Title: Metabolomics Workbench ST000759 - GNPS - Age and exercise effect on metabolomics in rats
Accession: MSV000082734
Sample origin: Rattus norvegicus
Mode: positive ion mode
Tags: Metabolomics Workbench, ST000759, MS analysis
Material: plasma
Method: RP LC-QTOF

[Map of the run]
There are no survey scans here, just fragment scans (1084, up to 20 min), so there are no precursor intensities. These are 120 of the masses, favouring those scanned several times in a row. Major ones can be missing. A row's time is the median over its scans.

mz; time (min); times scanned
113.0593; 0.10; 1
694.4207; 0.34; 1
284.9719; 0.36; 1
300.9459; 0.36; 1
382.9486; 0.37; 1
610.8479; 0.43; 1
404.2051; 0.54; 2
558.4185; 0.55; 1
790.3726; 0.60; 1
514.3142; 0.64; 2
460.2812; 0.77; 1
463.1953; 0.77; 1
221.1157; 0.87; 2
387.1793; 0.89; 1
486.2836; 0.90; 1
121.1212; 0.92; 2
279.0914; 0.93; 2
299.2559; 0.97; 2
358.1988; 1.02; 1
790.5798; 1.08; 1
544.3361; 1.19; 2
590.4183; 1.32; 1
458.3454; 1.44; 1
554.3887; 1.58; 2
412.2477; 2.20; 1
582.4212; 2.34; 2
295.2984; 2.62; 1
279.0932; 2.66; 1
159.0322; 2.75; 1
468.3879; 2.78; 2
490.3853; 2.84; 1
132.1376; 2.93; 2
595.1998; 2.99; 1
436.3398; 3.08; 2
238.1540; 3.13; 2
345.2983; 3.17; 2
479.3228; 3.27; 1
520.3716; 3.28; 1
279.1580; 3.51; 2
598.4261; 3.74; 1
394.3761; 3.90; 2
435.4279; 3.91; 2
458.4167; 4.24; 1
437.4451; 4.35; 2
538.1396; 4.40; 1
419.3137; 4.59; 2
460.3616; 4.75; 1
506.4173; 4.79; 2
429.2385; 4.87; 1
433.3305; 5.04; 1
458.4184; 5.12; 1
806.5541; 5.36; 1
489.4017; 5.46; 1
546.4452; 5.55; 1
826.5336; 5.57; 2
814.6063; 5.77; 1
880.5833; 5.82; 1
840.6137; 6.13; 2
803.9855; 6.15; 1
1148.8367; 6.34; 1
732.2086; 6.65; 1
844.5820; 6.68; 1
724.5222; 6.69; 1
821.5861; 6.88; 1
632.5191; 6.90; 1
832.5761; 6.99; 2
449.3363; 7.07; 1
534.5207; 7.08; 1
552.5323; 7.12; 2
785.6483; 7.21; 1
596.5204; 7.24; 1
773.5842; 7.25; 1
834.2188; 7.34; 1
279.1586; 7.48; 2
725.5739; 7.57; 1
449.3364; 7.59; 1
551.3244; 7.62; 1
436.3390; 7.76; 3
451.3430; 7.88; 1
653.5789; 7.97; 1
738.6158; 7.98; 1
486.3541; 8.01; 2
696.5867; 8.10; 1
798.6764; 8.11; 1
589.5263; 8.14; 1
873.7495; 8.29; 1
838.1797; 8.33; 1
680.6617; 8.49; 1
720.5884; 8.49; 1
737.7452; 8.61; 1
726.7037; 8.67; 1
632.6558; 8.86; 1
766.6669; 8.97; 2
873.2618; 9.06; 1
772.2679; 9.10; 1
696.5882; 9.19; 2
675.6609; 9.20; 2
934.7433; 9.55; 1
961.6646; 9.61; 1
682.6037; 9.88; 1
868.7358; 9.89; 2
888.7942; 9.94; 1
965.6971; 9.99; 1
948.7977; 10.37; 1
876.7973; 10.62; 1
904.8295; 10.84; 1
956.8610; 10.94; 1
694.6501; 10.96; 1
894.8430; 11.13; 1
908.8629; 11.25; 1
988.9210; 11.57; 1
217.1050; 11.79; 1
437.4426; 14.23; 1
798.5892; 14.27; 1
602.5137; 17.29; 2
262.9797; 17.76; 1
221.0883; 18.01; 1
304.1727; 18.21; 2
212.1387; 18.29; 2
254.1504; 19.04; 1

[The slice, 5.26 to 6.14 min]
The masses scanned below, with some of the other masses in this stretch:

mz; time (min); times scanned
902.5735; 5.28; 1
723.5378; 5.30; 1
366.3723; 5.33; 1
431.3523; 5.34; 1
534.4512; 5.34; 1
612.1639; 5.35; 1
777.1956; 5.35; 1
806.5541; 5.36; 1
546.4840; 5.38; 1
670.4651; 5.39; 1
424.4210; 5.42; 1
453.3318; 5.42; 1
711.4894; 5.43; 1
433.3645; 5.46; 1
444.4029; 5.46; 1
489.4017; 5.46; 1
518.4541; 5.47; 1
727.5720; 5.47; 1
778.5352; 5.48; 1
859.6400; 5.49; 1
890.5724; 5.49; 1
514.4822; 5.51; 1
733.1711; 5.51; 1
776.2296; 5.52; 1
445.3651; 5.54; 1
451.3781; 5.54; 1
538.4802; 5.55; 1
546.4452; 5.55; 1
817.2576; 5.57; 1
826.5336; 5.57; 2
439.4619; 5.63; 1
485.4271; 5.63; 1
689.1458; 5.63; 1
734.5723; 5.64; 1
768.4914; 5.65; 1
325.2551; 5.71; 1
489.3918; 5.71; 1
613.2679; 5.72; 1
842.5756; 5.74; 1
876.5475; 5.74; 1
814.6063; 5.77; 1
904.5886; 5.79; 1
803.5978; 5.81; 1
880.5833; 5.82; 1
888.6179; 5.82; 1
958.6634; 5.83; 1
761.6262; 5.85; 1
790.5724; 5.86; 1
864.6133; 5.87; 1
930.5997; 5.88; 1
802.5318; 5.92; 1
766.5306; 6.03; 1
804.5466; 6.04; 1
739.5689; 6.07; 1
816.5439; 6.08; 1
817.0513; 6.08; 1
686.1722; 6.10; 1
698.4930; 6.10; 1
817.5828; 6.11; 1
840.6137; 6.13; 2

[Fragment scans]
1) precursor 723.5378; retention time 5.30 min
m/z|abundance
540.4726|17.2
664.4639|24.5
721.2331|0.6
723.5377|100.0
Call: Fragments: 664.4639 C36H68NNaO6P+, 540.4726 C34H63NNaO2+. C39H77N2NaO6P+; most likely C39H77N2O6P as [M+Na]+. No structure assigned. Class: Sphingolipids.

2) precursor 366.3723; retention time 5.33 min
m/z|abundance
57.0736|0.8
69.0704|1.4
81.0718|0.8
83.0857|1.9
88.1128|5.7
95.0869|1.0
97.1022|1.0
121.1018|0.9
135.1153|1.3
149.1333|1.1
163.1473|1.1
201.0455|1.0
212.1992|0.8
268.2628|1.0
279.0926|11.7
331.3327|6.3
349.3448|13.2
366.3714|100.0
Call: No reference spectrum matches. Formula: undetermined. Low-mass fragments fit 163.1473 C12H19+, 149.1333 C11H17+, 88.1128 C5H14N+, 83.0857 C6H11+, 69.0704 C5H9+.

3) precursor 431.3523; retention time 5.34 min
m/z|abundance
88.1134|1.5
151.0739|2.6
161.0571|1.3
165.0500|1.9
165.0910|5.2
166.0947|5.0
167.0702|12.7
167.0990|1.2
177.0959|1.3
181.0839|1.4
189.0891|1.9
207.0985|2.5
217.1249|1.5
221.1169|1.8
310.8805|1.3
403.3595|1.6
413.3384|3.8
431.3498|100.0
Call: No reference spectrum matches. Formula: undetermined. Mass differences fit CO to 403.3595.

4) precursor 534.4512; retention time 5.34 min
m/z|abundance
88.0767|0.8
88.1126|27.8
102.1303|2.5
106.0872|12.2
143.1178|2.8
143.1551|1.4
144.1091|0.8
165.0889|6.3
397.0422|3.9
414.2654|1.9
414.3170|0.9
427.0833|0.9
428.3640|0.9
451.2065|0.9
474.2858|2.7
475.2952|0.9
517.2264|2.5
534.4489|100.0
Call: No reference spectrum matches. Tentative formulas, best first: C33H60NO4+ 0.21. Low-mass fragments fit 106.0872 C4H12NO2+, 88.1126 C5H14N+.

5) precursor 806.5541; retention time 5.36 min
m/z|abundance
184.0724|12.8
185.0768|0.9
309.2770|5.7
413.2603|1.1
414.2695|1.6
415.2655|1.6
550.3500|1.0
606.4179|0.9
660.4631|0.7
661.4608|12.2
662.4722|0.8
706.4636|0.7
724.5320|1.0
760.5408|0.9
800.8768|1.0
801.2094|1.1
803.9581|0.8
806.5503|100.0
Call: Tentatively the lipid PC 38:7 (C46H78NO8P, [M+H]+). What was isolated is the M+2 isotope of that ion.

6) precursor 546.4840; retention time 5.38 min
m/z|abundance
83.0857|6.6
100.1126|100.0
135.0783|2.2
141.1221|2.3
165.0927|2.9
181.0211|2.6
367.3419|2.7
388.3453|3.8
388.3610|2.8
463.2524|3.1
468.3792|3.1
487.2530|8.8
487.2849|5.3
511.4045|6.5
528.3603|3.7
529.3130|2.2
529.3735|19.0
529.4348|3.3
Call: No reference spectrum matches. Tentative formulas, best first: C35H64NO3+ 0.16. Low-mass fragments fit 100.1126 C6H14N+, 83.0857 C6H11+.

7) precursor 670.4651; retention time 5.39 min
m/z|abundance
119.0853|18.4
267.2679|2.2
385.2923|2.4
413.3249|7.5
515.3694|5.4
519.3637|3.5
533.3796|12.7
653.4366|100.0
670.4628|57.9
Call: Assigned ions: 653.4366 C40H61O7+, 533.3796 C32H53O6+, 413.3249 C24H45O5+, 119.0853 C9H11+. C40H64NO7+; most likely C40H60O7 as [M+NH4]+. No structure assigned.

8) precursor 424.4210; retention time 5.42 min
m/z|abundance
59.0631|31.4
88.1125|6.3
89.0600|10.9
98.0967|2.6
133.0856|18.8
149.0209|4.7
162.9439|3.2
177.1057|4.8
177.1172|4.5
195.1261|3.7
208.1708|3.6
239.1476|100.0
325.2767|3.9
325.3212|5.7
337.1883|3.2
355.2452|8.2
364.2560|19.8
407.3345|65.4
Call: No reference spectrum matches. Formula: undetermined. Low-mass fragments fit 89.0600 C4H9O2+, 88.1125 C5H14N+.

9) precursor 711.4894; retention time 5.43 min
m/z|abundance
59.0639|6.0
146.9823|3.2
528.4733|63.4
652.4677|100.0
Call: Tentative composition C42H67N2O7+. This ion alone may not settle the call.

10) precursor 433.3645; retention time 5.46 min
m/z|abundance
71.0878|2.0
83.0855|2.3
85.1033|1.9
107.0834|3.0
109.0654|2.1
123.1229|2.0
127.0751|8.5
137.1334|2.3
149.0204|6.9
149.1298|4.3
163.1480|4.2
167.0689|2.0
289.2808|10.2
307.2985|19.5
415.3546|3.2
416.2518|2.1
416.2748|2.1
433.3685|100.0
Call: Assigned product ions: 307.2985 C21H39O+, 127.0751 C7H11O2+. Tentative composition C28H49O3+.
Candidates, with the chance of each: CC(CCC(=O)OC(C)(C)C)C1CCC2C3CCC4CC(O)CCC4(C)C3CCC12C as [M+H]+ (0.07); CCOC(=O)CCCCC(C)C1CCC2C3CCC4CC(O)CCC4(C)C3CCC12C as [M+H]+ (0.06); CCC1C(O)C2C3CCC(C(C)CCC(=O)OC)C3(C)CCC2C2(C)CCC(C)CC12 as [M+H]+ (0.05); ergosta-3beta,5alpha,6beta,25-tetrol, CC(CCC(C)C(C)(C)O)C1CCC2C3CC(O)C4(O)CC(O)CCC4(C)C3CCC12C as [M+H-H2O]+ (0.05); something else (0.77)

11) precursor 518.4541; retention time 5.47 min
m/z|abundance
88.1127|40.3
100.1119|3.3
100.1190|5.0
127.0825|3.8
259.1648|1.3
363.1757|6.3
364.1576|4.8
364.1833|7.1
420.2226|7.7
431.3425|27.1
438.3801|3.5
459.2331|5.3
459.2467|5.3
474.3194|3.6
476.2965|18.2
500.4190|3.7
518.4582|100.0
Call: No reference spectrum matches. Formula: undetermined. Low-mass fragments fit 100.1119 C6H14N+, 88.1127 C5H14N+.

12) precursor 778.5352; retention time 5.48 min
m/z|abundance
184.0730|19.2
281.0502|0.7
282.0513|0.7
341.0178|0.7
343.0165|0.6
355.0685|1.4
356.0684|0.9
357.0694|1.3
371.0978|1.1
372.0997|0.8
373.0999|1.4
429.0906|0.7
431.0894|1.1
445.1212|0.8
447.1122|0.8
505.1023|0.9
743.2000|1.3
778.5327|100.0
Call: Fragments are those of a phosphatidylcholine. Mass fits PC 36:6, C44H76NO8P, as [M+H]+.

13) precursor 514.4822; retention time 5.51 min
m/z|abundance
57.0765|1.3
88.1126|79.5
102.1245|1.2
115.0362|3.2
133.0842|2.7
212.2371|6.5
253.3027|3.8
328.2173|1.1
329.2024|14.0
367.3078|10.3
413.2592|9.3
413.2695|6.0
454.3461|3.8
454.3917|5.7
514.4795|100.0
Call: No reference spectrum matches. Tentative formulas, best first: C31H64NO4+ 0.23. Low-mass fragments fit 88.1126 C5H14N+.

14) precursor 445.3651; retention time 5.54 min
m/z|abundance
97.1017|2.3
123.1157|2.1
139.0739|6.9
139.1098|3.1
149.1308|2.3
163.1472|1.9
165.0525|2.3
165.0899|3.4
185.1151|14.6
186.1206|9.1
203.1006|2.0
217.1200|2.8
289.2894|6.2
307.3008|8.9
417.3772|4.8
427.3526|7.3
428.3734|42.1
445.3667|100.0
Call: Tentative composition C29H49O3+. This scan alone may not settle the call.

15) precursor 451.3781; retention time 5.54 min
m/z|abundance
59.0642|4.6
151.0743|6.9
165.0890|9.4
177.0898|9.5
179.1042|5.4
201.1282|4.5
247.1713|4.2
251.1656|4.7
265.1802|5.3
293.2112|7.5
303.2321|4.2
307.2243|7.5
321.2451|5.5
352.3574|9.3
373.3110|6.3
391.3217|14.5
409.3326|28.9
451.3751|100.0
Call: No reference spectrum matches. Tentative formulas, best first: C28H51O4+ 0.31. Mass differences fit C3H6 to 409.3326.

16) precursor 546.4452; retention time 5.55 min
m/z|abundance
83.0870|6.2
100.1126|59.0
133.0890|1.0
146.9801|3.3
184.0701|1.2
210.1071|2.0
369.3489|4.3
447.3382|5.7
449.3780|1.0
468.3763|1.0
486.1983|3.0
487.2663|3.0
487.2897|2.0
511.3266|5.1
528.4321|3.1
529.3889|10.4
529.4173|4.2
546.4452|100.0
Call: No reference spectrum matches. Tentative formulas, best first: C29H60N3O6+ 0.22. Low-mass fragments fit 100.1126 C6H14N+.

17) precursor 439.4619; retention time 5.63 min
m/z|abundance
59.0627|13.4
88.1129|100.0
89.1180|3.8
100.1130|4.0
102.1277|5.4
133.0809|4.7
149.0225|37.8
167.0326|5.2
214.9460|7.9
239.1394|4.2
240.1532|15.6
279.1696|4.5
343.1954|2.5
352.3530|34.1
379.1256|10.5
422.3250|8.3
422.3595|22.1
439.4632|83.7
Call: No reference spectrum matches. Formula: undetermined. Low-mass fragments fit 102.1277 C6H16N+, 88.1129 C5H14N+.

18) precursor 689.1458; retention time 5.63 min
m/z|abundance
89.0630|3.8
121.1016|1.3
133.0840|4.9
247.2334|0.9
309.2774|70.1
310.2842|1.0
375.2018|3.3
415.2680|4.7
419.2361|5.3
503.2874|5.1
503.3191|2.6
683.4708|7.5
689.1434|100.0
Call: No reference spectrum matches. Formula: undetermined.

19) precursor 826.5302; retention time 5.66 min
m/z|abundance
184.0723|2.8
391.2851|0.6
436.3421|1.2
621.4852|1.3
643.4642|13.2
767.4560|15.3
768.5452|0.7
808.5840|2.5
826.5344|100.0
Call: C46H78NNaO8P+; most likely C46H78NO8P as [M+Na]+. No structure assigned. Class: Glycerophospholipids.

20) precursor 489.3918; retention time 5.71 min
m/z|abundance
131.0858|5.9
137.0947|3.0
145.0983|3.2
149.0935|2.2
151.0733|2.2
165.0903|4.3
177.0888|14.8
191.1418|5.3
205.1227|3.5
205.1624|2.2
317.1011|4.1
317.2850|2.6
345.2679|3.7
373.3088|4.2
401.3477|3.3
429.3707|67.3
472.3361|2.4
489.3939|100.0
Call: Composition C31H53O4+; not identified further.

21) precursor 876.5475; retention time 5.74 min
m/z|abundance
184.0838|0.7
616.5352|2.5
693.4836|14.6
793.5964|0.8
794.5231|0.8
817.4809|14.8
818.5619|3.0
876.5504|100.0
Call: C50H80NNaO8P+; most likely C50H80NO8P as [M+Na]+. No structure assigned. Class: Glycerophospholipids.

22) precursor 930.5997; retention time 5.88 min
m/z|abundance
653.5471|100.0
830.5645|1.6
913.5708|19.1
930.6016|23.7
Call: C49H89NO13P+; most likely C49H85O13P as [M+NH4]+. No structure assigned. Class: Glycerophospholipids.

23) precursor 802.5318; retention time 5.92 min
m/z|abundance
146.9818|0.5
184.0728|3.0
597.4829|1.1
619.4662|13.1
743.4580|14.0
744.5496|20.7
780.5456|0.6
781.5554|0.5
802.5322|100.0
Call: Fragments: 743.4580 C43H68O8P+, 184.0728 C5H15NO4P+. Tentative composition C46H77NO8P+.

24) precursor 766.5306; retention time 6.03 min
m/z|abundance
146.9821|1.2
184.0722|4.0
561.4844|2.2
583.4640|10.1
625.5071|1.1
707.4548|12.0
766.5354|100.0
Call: Composition C41H78NNaO8P+; not identified further. Class: Glycerophospholipids.

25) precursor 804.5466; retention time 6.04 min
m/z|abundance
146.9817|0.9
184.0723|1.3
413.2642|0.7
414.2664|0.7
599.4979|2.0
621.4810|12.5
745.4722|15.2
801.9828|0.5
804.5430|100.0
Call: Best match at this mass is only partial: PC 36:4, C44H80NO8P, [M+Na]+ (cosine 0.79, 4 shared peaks). Formula: undetermined. Mass differences fit C3H9N to 745.4722.

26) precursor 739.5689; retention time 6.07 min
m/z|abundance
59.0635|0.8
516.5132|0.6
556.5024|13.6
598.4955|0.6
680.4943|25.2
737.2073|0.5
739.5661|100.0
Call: C40H81N2NaO6P+; most likely C40H81N2O6P as [M+Na]+. No structure assigned. Class: Sphingolipids.

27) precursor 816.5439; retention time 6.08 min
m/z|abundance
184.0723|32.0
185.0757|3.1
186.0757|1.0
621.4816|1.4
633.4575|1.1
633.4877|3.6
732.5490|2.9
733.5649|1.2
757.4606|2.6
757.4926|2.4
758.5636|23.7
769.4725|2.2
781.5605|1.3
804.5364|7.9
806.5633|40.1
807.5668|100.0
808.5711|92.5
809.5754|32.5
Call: Tentative composition C45H80NNaO8P+. This scan alone may not settle the call. Some main peaks are unassigned, so the spectrum may be mixed.

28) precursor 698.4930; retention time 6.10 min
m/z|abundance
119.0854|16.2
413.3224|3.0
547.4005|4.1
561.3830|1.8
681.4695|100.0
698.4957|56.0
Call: Fragments: 681.4695 C42H65O7+, 547.4005 C33H55O6+, 119.0854 C9H11+. Tentative composition C42H68NO7+.
Candidates for C42H64O7 [M+NH4]+, with the chance of each: CCCCCCCCCCCCCCCCCC(=O)OCC(O)C1OC(c2ccc(C)c(C)c2)OC2COC(c3ccc(C)c(C)c3)OC21 (0.14); something else (0.86)

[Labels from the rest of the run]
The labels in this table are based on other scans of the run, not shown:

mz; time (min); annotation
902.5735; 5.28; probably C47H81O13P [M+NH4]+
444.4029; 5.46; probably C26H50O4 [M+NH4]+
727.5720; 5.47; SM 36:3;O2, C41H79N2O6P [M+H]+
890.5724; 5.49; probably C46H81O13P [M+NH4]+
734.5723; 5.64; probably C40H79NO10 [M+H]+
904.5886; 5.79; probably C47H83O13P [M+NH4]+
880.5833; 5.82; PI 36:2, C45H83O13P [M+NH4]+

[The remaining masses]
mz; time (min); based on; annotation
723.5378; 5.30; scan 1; probably C39H77N2O6P [M+Na]+
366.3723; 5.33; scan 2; unassigned
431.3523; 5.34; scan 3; unassigned
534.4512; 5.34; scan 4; unassigned
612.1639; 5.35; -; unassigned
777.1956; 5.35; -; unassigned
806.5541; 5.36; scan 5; perhaps an isotope peak of C46H79NO8P+
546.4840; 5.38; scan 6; unassigned
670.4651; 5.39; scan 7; probably C40H60O7 [M+NH4]+
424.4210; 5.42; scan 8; unassigned
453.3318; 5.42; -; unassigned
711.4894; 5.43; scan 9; tentatively C42H67N2O7+
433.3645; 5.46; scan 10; tentatively C28H49O3+
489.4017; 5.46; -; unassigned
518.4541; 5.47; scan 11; unassigned
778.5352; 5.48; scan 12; PC 36:6, C44H76NO8P [M+H]+
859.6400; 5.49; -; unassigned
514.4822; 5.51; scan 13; unassigned
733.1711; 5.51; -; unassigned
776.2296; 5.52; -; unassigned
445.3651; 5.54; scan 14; tentatively C29H49O3+
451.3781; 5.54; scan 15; unassigned
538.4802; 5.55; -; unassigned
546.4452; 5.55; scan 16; unassigned
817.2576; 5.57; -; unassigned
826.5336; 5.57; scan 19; probably C46H78NO8P [M+Na]+
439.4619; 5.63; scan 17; unassigned
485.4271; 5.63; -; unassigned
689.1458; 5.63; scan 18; unassigned
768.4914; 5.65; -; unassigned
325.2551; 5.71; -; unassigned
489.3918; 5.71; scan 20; C31H53O4+
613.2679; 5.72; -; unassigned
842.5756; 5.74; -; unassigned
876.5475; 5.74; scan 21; probably C50H80NO8P [M+Na]+
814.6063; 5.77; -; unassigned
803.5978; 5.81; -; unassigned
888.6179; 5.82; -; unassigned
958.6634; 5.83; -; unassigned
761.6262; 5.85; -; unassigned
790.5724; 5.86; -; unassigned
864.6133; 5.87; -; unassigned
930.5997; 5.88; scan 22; probably C49H85O13P [M+NH4]+
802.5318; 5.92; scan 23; tentatively C46H77NO8P+
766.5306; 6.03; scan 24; C41H78NNaO8P+
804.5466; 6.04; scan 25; unassigned
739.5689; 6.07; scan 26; probably C40H81N2O6P [M+Na]+
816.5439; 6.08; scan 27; tentatively C45H80NNaO8P+ (the spectrum may be mixed)
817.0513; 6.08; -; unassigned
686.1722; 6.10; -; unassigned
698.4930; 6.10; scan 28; tentatively C42H68NO7+
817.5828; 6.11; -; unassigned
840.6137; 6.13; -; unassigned